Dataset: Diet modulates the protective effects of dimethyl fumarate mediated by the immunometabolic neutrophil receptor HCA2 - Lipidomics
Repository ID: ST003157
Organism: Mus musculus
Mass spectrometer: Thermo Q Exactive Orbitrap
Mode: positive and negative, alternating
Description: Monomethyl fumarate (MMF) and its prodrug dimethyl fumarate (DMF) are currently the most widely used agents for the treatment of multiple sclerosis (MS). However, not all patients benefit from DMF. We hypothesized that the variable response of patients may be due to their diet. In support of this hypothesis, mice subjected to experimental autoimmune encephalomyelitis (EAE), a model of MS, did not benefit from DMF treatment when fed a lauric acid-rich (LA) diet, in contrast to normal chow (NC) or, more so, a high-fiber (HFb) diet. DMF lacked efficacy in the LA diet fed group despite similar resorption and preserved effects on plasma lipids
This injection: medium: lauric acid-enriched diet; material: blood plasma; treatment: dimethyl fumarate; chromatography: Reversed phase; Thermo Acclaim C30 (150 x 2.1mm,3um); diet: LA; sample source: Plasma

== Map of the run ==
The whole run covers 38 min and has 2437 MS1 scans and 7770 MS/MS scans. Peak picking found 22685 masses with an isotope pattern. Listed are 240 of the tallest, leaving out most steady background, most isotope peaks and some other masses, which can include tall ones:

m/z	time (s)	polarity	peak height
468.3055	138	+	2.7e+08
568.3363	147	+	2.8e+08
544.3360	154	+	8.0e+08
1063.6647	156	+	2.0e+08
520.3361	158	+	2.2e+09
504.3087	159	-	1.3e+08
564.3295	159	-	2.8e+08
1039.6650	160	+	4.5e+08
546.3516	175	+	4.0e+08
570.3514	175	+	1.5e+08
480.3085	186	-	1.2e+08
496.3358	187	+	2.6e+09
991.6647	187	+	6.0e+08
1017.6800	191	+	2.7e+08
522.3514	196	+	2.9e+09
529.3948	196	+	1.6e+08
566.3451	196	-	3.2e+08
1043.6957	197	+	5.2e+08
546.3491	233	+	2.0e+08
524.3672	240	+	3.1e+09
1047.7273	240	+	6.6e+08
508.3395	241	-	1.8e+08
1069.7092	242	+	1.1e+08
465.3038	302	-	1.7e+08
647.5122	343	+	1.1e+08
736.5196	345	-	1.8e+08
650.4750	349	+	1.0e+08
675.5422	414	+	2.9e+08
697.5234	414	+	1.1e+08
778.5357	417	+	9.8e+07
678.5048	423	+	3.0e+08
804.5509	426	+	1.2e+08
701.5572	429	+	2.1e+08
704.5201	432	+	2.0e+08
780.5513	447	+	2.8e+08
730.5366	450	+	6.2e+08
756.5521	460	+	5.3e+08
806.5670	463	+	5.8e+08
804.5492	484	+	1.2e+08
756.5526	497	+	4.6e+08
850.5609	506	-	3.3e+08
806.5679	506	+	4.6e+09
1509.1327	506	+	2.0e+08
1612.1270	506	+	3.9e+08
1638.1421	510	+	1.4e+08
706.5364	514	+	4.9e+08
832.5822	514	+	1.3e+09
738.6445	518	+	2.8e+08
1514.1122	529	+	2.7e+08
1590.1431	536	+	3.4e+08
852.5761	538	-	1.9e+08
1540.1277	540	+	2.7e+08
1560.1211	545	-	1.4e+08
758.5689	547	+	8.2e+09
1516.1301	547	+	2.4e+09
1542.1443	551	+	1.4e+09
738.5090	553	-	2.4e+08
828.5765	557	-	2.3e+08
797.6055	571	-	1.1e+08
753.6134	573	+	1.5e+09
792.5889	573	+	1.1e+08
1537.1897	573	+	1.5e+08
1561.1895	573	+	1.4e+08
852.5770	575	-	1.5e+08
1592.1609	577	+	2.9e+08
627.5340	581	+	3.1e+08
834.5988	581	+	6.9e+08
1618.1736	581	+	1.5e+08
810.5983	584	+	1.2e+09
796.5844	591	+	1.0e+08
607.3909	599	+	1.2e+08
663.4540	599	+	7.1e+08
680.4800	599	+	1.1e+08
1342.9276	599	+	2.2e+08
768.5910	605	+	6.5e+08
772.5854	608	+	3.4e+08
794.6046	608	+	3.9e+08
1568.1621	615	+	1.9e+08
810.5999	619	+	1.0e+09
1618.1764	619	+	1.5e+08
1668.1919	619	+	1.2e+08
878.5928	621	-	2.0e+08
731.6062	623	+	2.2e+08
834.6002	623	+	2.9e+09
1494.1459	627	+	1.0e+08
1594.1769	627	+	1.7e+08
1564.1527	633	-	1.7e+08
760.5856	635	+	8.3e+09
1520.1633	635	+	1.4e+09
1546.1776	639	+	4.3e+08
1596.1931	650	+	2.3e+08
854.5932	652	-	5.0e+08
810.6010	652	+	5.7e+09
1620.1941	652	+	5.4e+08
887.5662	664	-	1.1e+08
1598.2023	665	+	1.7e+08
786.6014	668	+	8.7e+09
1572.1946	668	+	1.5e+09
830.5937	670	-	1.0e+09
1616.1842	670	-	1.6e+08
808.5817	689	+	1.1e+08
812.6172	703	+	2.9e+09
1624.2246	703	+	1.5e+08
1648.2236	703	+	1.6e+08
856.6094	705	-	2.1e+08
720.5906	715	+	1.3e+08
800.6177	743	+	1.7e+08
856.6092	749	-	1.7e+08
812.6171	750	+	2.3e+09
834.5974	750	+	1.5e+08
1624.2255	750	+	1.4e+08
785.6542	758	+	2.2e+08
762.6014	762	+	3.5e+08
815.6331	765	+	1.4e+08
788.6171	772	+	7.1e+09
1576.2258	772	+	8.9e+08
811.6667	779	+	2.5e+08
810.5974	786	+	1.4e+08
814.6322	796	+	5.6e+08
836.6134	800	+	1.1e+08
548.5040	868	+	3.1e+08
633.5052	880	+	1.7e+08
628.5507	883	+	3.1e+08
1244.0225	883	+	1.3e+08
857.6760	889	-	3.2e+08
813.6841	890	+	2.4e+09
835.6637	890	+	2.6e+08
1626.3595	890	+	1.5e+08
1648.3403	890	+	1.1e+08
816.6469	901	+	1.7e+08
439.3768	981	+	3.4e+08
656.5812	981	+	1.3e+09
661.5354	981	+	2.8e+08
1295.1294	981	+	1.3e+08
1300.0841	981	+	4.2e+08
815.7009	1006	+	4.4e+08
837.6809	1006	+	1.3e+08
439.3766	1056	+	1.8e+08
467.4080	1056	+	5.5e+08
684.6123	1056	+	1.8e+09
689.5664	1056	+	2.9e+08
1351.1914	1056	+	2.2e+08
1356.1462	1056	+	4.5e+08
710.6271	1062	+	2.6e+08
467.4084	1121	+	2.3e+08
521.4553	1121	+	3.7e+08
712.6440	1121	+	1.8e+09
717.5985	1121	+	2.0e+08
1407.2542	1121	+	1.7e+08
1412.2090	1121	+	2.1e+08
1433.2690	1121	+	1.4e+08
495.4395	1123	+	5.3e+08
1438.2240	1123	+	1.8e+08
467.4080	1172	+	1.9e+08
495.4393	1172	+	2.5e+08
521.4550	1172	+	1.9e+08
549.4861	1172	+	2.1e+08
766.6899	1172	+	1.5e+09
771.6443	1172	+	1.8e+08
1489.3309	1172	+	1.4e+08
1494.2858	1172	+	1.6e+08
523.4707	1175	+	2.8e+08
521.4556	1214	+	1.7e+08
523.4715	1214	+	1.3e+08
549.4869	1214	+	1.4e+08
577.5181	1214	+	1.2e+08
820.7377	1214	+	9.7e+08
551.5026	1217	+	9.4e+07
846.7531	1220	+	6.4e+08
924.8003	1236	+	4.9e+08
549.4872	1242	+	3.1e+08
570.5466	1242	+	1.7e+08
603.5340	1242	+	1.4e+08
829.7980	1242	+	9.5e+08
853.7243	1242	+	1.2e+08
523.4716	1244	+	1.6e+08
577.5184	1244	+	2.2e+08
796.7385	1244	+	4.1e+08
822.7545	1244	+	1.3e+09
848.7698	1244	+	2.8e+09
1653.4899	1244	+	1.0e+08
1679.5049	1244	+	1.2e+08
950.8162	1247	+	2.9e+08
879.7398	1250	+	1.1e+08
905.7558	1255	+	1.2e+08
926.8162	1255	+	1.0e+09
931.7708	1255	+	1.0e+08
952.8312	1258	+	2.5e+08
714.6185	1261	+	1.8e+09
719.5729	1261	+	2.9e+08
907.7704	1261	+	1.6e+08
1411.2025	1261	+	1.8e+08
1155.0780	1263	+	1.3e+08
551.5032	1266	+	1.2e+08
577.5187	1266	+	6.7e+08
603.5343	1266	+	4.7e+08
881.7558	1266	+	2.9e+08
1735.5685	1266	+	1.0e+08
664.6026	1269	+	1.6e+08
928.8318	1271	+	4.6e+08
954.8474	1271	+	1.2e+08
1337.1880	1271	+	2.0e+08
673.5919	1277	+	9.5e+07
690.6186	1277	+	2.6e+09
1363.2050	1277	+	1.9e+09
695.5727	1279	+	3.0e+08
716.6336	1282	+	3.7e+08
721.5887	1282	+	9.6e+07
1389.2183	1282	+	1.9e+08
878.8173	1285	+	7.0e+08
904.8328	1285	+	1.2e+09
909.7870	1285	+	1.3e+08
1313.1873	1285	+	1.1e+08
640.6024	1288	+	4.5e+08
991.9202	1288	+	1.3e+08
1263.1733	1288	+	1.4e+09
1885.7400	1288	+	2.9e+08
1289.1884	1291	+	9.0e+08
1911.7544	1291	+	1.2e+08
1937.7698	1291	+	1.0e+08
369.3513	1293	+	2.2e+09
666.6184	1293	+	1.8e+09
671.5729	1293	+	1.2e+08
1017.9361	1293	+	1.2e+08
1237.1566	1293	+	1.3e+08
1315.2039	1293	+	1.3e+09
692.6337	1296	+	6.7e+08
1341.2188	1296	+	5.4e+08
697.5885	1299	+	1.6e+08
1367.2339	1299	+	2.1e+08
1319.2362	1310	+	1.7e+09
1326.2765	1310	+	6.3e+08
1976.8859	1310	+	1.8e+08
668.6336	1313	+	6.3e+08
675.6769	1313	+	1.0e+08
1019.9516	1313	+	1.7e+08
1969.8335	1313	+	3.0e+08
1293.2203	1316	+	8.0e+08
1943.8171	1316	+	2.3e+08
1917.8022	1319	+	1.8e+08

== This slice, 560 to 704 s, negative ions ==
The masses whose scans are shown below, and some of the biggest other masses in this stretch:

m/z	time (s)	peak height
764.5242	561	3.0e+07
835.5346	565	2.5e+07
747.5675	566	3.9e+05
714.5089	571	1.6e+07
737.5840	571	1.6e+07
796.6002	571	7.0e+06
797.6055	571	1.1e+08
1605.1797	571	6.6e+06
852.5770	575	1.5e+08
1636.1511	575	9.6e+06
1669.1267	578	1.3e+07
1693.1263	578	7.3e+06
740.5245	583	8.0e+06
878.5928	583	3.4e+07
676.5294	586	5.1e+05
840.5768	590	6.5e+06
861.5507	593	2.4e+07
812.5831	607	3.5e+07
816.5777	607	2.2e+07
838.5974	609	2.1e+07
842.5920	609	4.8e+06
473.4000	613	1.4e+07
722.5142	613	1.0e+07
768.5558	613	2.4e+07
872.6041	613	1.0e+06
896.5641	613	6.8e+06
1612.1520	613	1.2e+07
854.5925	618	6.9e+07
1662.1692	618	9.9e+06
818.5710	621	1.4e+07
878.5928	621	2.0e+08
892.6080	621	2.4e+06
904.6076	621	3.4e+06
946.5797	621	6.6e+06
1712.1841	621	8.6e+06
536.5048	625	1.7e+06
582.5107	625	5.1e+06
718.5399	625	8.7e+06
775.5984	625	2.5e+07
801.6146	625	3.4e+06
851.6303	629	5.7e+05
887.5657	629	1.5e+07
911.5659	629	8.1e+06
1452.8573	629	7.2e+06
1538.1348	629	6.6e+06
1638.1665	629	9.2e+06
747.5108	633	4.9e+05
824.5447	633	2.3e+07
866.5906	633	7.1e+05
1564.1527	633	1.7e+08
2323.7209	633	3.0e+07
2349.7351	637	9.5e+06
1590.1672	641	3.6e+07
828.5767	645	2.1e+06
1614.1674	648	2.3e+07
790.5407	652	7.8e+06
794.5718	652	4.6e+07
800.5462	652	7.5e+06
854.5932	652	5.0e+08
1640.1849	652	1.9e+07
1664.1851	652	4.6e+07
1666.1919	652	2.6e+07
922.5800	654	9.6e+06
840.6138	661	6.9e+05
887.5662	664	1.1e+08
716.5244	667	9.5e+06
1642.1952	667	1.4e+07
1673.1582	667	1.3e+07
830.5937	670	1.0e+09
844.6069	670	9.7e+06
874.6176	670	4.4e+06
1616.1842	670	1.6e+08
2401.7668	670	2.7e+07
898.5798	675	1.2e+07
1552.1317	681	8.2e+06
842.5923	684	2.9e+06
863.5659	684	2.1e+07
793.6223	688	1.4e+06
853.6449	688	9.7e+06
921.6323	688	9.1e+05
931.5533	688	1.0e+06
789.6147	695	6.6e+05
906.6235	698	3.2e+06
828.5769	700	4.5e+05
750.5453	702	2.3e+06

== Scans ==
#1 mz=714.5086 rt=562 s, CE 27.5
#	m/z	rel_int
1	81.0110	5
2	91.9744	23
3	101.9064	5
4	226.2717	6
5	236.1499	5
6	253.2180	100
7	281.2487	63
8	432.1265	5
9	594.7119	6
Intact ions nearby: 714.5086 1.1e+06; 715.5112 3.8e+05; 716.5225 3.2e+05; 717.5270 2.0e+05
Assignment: Probably PE 34:2, C39H74NO8P, as [M-H]-. Confidence 0.71.
Peak assignments: 281.2487 C18H33O2-; 253.2180 C16H29O2-; 236.1499 C10H22NO5-

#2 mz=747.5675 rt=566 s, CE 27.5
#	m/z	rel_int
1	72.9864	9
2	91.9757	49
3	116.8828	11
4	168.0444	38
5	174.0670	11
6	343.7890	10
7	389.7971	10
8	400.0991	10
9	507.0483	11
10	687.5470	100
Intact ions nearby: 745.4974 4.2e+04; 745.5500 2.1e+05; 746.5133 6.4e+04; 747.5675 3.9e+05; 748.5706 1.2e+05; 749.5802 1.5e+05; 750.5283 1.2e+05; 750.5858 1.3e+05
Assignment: Lipid: SM 34:1;O2 (C39H79N2O6P, [M+HCOO]-).
Peak assignments: 687.5470 C38H76N2O6P-

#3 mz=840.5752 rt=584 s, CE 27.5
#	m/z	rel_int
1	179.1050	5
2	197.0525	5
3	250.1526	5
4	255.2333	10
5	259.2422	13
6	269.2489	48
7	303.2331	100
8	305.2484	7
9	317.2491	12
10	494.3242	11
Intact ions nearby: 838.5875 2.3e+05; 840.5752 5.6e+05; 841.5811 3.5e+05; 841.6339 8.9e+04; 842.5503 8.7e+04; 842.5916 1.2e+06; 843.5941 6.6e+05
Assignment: The ion is C46H83NO10P-. Confidence 0.98. Likely class: Glycerophospholipids.
Peak assignments: 494.3242 C24H49NO7P-; 317.2491 C21H33O2-; 305.2484 C20H33O2-; 303.2331 C20H31O2-; 269.2489 C17H33O2-; 259.2422 C19H31-; 255.2333 C16H31O2-

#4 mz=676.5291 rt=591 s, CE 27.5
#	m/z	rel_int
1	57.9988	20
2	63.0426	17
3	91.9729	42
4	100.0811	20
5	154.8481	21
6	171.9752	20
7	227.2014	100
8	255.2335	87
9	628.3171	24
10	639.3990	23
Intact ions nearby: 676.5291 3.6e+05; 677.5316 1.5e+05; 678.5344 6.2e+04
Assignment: Tentatively the lipid PE O-32:0 (C37H76NO7P, [M-H]-). Confidence 0.55.
Peak assignments: 255.2335 C16H31O2-; 227.2014 C14H27O2-

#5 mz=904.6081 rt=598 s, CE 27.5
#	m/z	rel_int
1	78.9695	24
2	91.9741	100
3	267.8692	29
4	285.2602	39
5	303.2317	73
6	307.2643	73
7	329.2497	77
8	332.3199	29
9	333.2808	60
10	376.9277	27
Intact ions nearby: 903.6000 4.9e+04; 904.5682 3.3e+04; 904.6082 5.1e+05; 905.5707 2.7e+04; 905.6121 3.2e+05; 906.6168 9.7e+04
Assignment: The ion is C51H87NO10P-. Confidence 0.97. Likely class: Glycerophospholipids.
Peak assignments: 333.2808 C22H37O2-; 332.3199 C19H42NO3-; 329.2497 C22H33O2-; 307.2643 C20H35O2-; 303.2317 C20H31O2-; 285.2602 C21H33-

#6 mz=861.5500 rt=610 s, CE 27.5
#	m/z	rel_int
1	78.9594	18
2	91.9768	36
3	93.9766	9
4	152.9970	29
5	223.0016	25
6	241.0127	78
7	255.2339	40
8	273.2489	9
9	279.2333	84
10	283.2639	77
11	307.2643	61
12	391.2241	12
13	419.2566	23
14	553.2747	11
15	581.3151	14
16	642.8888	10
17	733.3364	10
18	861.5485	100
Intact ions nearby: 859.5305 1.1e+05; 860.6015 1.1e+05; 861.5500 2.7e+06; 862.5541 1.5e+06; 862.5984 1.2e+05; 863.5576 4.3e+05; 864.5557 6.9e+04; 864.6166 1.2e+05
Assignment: phosphatidylinositol; PI 36:2; C45H83O13P; [M-H]-.
Peak assignments: 861.5485 precursor; 553.2747 C25H46O11P-; 307.2643 C20H35O2-; 283.2639 C18H35O2-; 279.2333 C18H31O2-; 255.2339 C16H31O2-; 223.0016 C6H8O7P-; 152.9970 C3H6O5P-; 78.9594 O3P-

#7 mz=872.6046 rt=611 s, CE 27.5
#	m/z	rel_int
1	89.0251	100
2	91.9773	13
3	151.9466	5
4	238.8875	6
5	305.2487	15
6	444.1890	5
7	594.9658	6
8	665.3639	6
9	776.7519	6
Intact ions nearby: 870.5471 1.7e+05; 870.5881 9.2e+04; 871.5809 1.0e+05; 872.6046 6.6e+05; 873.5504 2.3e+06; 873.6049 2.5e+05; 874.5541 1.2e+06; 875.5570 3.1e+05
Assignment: The ion is C47H87NO11P-. This ion alone may not settle the call. Confidence 0.92.
Peak assignments: 305.2487 C20H33O2-; 89.0251 C3H5O3-

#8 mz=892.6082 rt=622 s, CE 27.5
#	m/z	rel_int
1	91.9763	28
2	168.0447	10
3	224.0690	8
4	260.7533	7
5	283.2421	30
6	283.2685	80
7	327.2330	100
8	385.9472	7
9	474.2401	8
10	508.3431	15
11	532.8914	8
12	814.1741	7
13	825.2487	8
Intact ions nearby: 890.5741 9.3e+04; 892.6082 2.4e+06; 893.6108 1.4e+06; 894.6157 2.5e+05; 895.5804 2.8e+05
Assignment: [M+CH3COO]- of PC 40:6, C48H84NO8P. Confidence 0.90.
Peak assignments: 283.2421 C21H31-; 224.0690 C7H15NO5P-

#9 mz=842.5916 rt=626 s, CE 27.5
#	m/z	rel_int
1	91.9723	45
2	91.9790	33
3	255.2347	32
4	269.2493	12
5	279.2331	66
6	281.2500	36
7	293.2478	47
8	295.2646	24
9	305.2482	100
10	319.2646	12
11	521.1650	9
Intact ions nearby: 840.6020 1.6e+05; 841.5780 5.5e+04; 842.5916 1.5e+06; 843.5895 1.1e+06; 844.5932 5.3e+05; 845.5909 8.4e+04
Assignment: The ion is C46H85NO10P-. Confidence 1.00. Likely class: Glycerophospholipids.
Peak assignments: 319.2646 C21H35O2-; 305.2482 C20H33O2-; 295.2646 C19H35O2-; 293.2478 C19H33O2-; 281.2500 C18H33O2-; 279.2331 C18H31O2-; 269.2493 C17H33O2-; 255.2347 C16H31O2-

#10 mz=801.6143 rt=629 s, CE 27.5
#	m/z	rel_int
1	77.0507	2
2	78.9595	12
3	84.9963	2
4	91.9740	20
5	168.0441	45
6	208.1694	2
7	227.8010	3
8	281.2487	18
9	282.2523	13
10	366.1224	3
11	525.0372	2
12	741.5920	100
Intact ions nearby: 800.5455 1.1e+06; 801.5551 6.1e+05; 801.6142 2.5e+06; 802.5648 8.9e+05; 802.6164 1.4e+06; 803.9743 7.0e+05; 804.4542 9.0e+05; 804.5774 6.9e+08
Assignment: sphingomyelin; SM 38:2;O2; C43H85N2O6P; [M+HCOO]-.
Peak assignments: 741.5920 C42H82N2O6P-; 281.2487 C18H33O2-; 168.0441 C4H11NO4P-; 78.9595 O3P-

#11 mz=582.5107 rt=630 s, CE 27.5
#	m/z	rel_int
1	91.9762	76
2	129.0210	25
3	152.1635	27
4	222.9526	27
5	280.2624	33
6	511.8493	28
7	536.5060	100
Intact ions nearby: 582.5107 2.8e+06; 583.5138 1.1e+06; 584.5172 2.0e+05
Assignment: The ion is C35H68NO5-. Confidence 0.96. Likely class: Sphingolipids.
Peak assignments: 536.5060 C34H66NO3-; 129.0210 C5H5O4-

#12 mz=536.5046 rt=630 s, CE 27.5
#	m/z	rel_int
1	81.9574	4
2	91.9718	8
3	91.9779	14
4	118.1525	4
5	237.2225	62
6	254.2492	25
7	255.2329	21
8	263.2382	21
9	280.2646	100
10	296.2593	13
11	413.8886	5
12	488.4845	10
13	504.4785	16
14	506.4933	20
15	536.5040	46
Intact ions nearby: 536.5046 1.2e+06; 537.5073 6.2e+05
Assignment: Appears at about the same time as scan 11, whose fragments include this mass, so it may be a piece broken off in the ion source. Without that clue: Lipid Cer 34:1;O2 (C34H67NO3, [M-H]-), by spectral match. (ceramide).
Peak assignments: 536.5040 precursor; 506.4933 C33H64NO2-; 504.4785 C33H62NO2-; 488.4845 C33H62NO-; 296.2593 C18H34NO2-; 280.2646 C18H34NO-; 263.2382 C18H31O-; 255.2329 C16H31O2-; 254.2492 C16H32NO-; 237.2225 C16H29O-

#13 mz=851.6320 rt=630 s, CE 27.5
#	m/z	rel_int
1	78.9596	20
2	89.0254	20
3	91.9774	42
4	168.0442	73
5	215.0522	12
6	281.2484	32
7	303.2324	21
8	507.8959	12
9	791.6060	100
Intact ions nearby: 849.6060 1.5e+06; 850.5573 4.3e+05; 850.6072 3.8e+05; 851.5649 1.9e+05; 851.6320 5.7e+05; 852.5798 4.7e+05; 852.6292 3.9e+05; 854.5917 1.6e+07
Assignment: Tentatively the lipid SM 42:5;O2 (C47H87N2O6P, [M+HCOO]-). Confidence 0.61.
Peak assignments: 791.6060 C46H84N2O6P-; 281.2484 C18H33O2-; 168.0442 C4H11NO4P-; 89.0254 C3H5O3-; 78.9596 O3P-

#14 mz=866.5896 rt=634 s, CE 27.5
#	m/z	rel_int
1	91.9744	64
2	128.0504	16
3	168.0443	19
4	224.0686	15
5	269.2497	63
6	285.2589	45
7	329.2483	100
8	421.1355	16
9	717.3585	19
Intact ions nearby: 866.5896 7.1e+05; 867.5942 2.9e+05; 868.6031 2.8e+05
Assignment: Best ion formula, uncertain: C48H85NO10P-.
Peak assignments: 329.2483 C22H33O2-; 285.2589 C21H33-; 269.2497 C17H33O2-; 224.0686 C7H15NO5P-; 168.0443 C4H11NO4P-; 128.0504 C9H6N-

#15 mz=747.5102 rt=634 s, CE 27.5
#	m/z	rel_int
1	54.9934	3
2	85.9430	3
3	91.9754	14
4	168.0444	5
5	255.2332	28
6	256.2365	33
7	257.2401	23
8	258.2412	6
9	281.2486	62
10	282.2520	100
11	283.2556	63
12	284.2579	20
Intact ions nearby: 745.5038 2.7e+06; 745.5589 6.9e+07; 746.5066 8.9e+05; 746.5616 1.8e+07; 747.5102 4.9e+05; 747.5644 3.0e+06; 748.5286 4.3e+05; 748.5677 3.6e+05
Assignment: The ion is C40H76O10P-. Confidence 0.99. Likely class: Glycerophospholipids. The spectrum may be mixed.
Peak assignments: 281.2486 C18H33O2-; 255.2332 C16H31O2-

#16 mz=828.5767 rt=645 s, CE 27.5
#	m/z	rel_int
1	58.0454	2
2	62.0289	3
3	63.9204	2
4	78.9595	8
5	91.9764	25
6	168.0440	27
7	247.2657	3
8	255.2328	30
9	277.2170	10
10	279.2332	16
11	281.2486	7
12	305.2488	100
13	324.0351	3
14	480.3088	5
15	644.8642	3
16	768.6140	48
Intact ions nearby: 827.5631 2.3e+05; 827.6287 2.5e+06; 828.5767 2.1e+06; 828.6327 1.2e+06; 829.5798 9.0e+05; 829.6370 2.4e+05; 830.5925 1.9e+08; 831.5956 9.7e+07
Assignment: Likely formula C44H82NO8P ([M+HCOO]-, ion C45H83NO10P-). Confidence 0.97. Likely class: Glycerophospholipids.
Peak assignments: 480.3088 C23H47NO7P-; 305.2488 C20H33O2-; 281.2486 C18H33O2-; 279.2332 C18H31O2-; 277.2170 C18H29O2-; 255.2328 C16H31O2-; 168.0440 C4H11NO4P-; 78.9595 O3P-

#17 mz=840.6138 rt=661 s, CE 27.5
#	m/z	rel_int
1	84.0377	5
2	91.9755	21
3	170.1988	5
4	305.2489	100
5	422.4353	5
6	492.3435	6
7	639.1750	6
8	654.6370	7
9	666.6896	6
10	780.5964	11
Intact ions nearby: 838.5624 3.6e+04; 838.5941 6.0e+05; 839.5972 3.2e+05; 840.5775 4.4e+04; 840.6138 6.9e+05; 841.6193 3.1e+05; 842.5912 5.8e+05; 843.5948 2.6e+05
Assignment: Best ion formula, uncertain: C47H87NO9P-. Confidence 0.85. Likely class: Glycerophospholipids.
Peak assignments: 780.5964 C45H83NO7P-; 492.3435 C25H51NO6P-; 422.4353 C28H56NO-; 305.2489 C20H33O2-

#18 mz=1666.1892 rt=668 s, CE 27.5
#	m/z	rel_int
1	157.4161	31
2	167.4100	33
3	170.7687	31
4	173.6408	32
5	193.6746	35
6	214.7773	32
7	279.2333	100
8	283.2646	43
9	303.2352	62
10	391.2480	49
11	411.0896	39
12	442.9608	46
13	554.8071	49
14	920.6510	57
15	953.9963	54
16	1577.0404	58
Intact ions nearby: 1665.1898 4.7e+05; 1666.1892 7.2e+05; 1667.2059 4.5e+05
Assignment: Best ion formula, uncertain: C96H167N2O16P2-. This ion alone may not settle the call. Much of the strong signal is not assigned to this ion.

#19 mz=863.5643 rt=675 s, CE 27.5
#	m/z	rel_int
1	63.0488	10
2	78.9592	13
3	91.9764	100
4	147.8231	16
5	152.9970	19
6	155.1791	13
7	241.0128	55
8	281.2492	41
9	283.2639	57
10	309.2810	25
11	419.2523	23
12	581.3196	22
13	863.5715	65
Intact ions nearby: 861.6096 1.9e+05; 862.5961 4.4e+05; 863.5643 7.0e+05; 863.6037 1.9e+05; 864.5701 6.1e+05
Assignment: The fragments point to phosphatidylinositol: PI 18:0_18:1, C45H85O13P, [M-H]-.
Peak assignments: 863.5715 precursor; 309.2810 C20H37O2-; 283.2639 C18H35O2-; 281.2492 C18H33O2-; 152.9970 C3H6O5P-; 78.9592 O3P-

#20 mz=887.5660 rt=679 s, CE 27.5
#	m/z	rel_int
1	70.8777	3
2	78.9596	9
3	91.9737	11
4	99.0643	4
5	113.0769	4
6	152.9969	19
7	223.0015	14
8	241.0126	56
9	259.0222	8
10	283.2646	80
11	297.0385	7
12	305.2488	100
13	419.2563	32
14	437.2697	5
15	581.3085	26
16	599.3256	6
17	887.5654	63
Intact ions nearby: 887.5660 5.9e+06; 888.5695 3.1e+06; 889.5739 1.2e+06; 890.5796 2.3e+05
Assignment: phosphatidylinositol; PI 18:0_20:3; C47H85O13P; [M-H]-.
Peak assignments: 887.5654 precursor; 599.3256 C27H52O12P-; 581.3085 C27H50O11P-; 305.2488 C20H33O2-; 283.2646 C18H35O2-; 241.0126 C6H10O8P-; 223.0015 C6H8O7P-; 152.9969 C3H6O5P-; 78.9596 O3P-

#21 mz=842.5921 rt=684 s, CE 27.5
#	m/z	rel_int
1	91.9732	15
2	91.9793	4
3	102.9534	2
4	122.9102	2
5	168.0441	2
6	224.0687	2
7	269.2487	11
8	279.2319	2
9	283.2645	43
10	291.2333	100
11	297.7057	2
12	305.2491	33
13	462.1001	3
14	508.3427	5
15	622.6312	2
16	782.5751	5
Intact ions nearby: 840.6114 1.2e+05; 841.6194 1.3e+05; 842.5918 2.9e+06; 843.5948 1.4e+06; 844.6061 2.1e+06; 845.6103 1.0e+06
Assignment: Fragments are those of a phosphatidylcholine. Mass fits PC 18:0_19:3, C45H84NO8P, as [M+HCOO]-.
Peak assignments: 782.5751 C44H81NO8P-; 508.3427 C25H51NO7P-; 305.2491 C20H33O2-; 291.2333 C19H31O2-; 283.2645 C18H35O2-; 269.2487 C17H33O2-

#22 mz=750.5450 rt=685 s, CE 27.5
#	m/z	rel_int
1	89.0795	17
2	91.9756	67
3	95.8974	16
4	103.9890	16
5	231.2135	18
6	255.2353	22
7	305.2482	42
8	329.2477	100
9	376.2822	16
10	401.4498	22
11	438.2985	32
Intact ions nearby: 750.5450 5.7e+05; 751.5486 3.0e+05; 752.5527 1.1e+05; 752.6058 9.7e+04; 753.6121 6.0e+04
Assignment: Likely formula C43H78NO7P ([M-H]-, ion C43H77NO7P-). Confidence 0.94. Likely class: Glycerophospholipids.
Peak assignments: 438.2985 C21H45NO6P-; 329.2477 C22H33O2-; 305.2482 C20H33O2-; 255.2353 C16H31O2-; 231.2135 C17H27-

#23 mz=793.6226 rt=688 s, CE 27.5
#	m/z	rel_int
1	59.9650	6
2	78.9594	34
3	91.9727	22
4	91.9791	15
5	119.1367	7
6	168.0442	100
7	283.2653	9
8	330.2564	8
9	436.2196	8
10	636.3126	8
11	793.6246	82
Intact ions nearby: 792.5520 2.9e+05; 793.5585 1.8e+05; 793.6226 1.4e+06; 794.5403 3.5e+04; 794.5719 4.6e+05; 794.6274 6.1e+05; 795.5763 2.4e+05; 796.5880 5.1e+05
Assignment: Tentatively the lipid SM 41:4;O2 (C46H87N2O6P, [M-H]-). Confidence 0.61.
Peak assignments: 793.6246 precursor; 283.2653 C18H35O2-; 168.0442 C4H11NO4P-; 78.9594 O3P-

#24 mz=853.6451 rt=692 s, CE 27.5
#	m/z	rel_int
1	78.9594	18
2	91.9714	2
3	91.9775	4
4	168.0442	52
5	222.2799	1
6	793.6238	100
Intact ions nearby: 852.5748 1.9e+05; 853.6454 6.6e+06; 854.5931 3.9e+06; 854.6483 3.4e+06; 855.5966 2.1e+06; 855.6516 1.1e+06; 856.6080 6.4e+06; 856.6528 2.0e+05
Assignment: Probably SM 42:4;O2, C47H89N2O6P, as [M+HCOO]-. Confidence 0.88.
Peak assignments: 793.6238 C46H86N2O6P-; 168.0442 C4H11NO4P-; 78.9594 O3P-

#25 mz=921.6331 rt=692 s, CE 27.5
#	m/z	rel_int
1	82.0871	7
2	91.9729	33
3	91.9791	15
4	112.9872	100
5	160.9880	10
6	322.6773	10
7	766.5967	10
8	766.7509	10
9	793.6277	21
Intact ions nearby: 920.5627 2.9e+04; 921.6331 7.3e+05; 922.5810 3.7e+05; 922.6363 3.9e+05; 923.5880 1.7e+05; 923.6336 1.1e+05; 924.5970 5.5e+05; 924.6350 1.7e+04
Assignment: Appears at about the same time as scan 24, and together they fit one molecule, C47H89N2O6P, as [M+HCOO]- there and [M+HCOO+HCOONa]- here. That would make the ion C49H91N2NaO10P-.

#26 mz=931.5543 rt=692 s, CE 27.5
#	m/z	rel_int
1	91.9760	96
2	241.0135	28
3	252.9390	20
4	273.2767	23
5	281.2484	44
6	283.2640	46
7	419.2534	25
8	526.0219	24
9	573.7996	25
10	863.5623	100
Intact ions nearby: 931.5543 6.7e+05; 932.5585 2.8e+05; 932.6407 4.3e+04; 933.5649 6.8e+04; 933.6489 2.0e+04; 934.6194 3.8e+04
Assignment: This mass peaks at the same time as that of scan 19, and the two masses fit one molecule, C45H85O13P, as [M-H]- there and [M-H+HCOONa]- here. From this scan alone: Best ion formula, uncertain: C48H84O15P-. This scan alone may not settle the call. Confidence 0.71.
Peak assignments: 283.2640 C18H35O2-; 281.2484 C18H33O2-

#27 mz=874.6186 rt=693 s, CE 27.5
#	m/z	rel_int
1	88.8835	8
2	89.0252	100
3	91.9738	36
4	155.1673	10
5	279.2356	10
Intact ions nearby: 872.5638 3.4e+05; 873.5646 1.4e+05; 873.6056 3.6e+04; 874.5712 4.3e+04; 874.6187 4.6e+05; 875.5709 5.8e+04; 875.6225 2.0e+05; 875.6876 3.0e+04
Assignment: Best ion formula, uncertain: C47H89NO11P-. This ion alone may not settle the call. Confidence 0.66.
Peak assignments: 279.2356 C18H31O2-; 89.0252 C3H5O3-

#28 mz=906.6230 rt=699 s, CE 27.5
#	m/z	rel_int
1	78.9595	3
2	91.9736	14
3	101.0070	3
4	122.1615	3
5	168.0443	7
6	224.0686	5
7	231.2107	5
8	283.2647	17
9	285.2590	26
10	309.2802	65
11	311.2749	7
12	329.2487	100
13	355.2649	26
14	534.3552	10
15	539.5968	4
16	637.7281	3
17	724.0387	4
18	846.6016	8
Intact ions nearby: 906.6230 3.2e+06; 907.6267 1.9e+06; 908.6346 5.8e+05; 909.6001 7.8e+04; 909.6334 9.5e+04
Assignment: phosphatidylcholine; PC 20:1_22:5; C50H88NO8P; [M+HCOO]-.
Peak assignments: 846.6016 C49H85NO8P-; 534.3552 C27H53NO7P-; 329.2487 C22H33O2-; 311.2749 C23H35-; 309.2802 C20H37O2-; 285.2590 C21H33-; 283.2647 C18H35O2-; 231.2107 C17H27-; 224.0686 C7H15NO5P-; 168.0443 C4H11NO4P-

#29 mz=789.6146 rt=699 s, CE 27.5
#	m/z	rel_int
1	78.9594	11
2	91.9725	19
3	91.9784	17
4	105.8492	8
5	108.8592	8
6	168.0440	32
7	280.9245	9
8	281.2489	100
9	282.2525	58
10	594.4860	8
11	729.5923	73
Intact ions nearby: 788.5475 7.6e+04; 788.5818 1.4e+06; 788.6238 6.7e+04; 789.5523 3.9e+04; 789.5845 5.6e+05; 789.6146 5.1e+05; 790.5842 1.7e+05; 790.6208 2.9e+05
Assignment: Best ion formula, uncertain: C43H86N2O8P-. Confidence 0.85. The spectrum may be mixed.
Peak assignments: 729.5923 C41H82N2O6P-; 594.4860 C32H69NO6P-; 281.2489 C18H33O2-; 168.0440 C4H11NO4P-; 78.9594 O3P-

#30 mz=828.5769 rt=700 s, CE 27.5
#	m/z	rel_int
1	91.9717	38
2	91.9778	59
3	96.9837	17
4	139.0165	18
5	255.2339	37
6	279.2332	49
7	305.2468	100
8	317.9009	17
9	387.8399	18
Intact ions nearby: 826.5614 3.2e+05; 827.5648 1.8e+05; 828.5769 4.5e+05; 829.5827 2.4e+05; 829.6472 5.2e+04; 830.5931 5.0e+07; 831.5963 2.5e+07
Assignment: The ion is C45H83NO10P-. Confidence 0.98. Likely class: Glycerophospholipids.
Peak assignments: 305.2468 C20H33O2-; 279.2332 C18H31O2-; 255.2339 C16H31O2-; 139.0165 C3H8O4P-

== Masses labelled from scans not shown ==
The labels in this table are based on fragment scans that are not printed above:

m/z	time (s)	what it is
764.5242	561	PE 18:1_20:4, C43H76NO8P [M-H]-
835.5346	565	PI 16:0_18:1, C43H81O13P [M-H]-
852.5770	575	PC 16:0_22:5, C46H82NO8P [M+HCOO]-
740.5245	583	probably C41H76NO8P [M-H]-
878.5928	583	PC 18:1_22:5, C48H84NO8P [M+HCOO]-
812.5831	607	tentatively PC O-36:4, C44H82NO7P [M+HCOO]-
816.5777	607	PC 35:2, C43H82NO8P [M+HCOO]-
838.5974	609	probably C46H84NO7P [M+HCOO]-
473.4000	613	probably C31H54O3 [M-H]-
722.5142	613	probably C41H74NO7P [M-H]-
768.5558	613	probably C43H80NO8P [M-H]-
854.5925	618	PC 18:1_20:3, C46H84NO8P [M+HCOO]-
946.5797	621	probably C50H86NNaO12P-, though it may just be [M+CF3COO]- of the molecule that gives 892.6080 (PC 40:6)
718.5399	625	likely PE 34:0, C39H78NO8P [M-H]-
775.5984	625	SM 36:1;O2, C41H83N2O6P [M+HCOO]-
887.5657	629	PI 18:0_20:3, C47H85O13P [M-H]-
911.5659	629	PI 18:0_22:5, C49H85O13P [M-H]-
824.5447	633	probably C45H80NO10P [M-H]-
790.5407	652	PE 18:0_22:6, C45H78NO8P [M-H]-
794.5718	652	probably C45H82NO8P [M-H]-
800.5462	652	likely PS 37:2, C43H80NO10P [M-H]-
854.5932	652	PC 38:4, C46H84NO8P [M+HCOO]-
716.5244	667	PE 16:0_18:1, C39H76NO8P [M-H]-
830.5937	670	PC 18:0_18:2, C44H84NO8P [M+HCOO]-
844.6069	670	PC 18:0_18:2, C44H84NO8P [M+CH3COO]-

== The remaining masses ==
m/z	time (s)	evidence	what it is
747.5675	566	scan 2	SM 34:1;O2, C39H79N2O6P [M+HCOO]-
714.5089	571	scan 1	likely PE 34:2, C39H74NO8P [M-H]-
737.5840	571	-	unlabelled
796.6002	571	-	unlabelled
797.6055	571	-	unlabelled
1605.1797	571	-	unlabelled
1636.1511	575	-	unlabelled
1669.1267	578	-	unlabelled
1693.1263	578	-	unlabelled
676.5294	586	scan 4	tentatively PE O-32:0, C37H76NO7P [M-H]-
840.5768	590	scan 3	C46H83NO10P-
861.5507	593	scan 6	PI 36:2, C45H83O13P [M-H]-
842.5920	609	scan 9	C46H85NO10P-
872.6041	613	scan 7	probably C47H87NO11P-
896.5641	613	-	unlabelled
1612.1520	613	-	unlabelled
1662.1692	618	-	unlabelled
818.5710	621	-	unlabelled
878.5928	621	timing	probably [M+HCOO]- of the molecule that gives 892.6080 (PC 40:6)
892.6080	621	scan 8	PC 40:6, C48H84NO8P [M+CH3COO]-
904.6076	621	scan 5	C51H87NO10P-
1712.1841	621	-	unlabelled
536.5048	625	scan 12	putatively Cer 34:1;O2, C34H67NO3 [M-H]-
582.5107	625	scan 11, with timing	probably [M+HCOO]- of the molecule that gives 536.5048 (putatively Cer 34:1;O2)
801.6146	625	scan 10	SM 38:2;O2, C43H85N2O6P [M+HCOO]-
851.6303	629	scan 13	tentatively SM 42:5;O2, C47H87N2O6P [M+HCOO]-
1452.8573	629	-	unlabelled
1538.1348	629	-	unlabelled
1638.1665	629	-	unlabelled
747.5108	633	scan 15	C40H76O10P- (the spectrum may be mixed)
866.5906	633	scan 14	tentatively C48H85NO10P-
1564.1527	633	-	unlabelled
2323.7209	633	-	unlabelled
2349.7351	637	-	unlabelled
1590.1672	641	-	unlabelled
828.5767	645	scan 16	probably C44H82NO8P [M+HCOO]-
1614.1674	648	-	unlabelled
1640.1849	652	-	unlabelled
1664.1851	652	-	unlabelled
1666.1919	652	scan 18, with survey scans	probably an isotope peak of 1664.1851, and not the ion that its scan alone suggests
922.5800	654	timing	probably [M+HCOO+HCOONa]- of the molecule that gives 854.5932 (PC 38:4)
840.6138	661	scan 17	tentatively C47H87NO9P-
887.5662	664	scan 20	PI 18:0_20:3, C47H85O13P [M-H]-
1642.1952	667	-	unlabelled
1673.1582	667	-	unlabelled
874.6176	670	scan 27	tentatively C47H89NO11P-
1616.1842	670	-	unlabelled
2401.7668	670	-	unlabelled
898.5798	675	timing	probably [M+HCOO+HCOONa]- of the molecule that gives 830.5937 (PC 18:0_18:2)
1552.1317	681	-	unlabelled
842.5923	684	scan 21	PC 18:0_19:3, C45H84NO8P [M+HCOO]-
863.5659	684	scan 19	PI 18:0_18:1, C45H85O13P [M-H]-
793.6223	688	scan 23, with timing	tentatively SM 41:4;O2, C46H87N2O6P [M-H]-, though it may just be an in-source fragment of the molecule that gives 853.6449 (likely SM 42:4;O2)
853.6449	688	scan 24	likely SM 42:4;O2, C47H89N2O6P [M+HCOO]-
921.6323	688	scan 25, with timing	probably [M+HCOO+HCOONa]- of the molecule that gives 853.6449 (likely SM 42:4;O2)
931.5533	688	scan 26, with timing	tentatively C48H84O15P-, though it may just be [M-H+HCOONa]- of the molecule that gives 863.5659 (PI 18:0_18:1)
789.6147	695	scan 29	tentatively C43H86N2O8P- (the spectrum may be mixed)
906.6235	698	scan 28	PC 20:1_22:5, C50H88NO8P [M+HCOO]-
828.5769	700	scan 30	C45H83NO10P-
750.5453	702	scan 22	probably C43H78NO7P [M-H]-

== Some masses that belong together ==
- At 621 s, 2 masses probably come from one molecule, PC 40:6 (C48H84NO8P): 892.6080 [M+CH3COO]- and 878.5928 [M+HCOO]-.
- At 625 s, 2 masses probably come from one molecule, putatively Cer 34:1;O2 (C34H67NO3): 536.5048 [M-H]- and 582.5107 [M+HCOO]-.
- At 652 s, 2 masses probably come from one molecule, PC 38:4 (C46H84NO8P): 854.5932 [M+HCOO]- and 922.5800 [M+HCOO+HCOONa]-.
- At 670 s, 2 masses probably come from one molecule, PC 18:0_18:2 (C44H84NO8P): 830.5937 [M+HCOO]- and 898.5798 [M+HCOO+HCOONa]-.
- At 688 s, 2 masses probably come from one molecule, likely SM 42:4;O2 (C47H89N2O6P): 853.6449 [M+HCOO]- and 921.6323 [M+HCOO+HCOONa]-.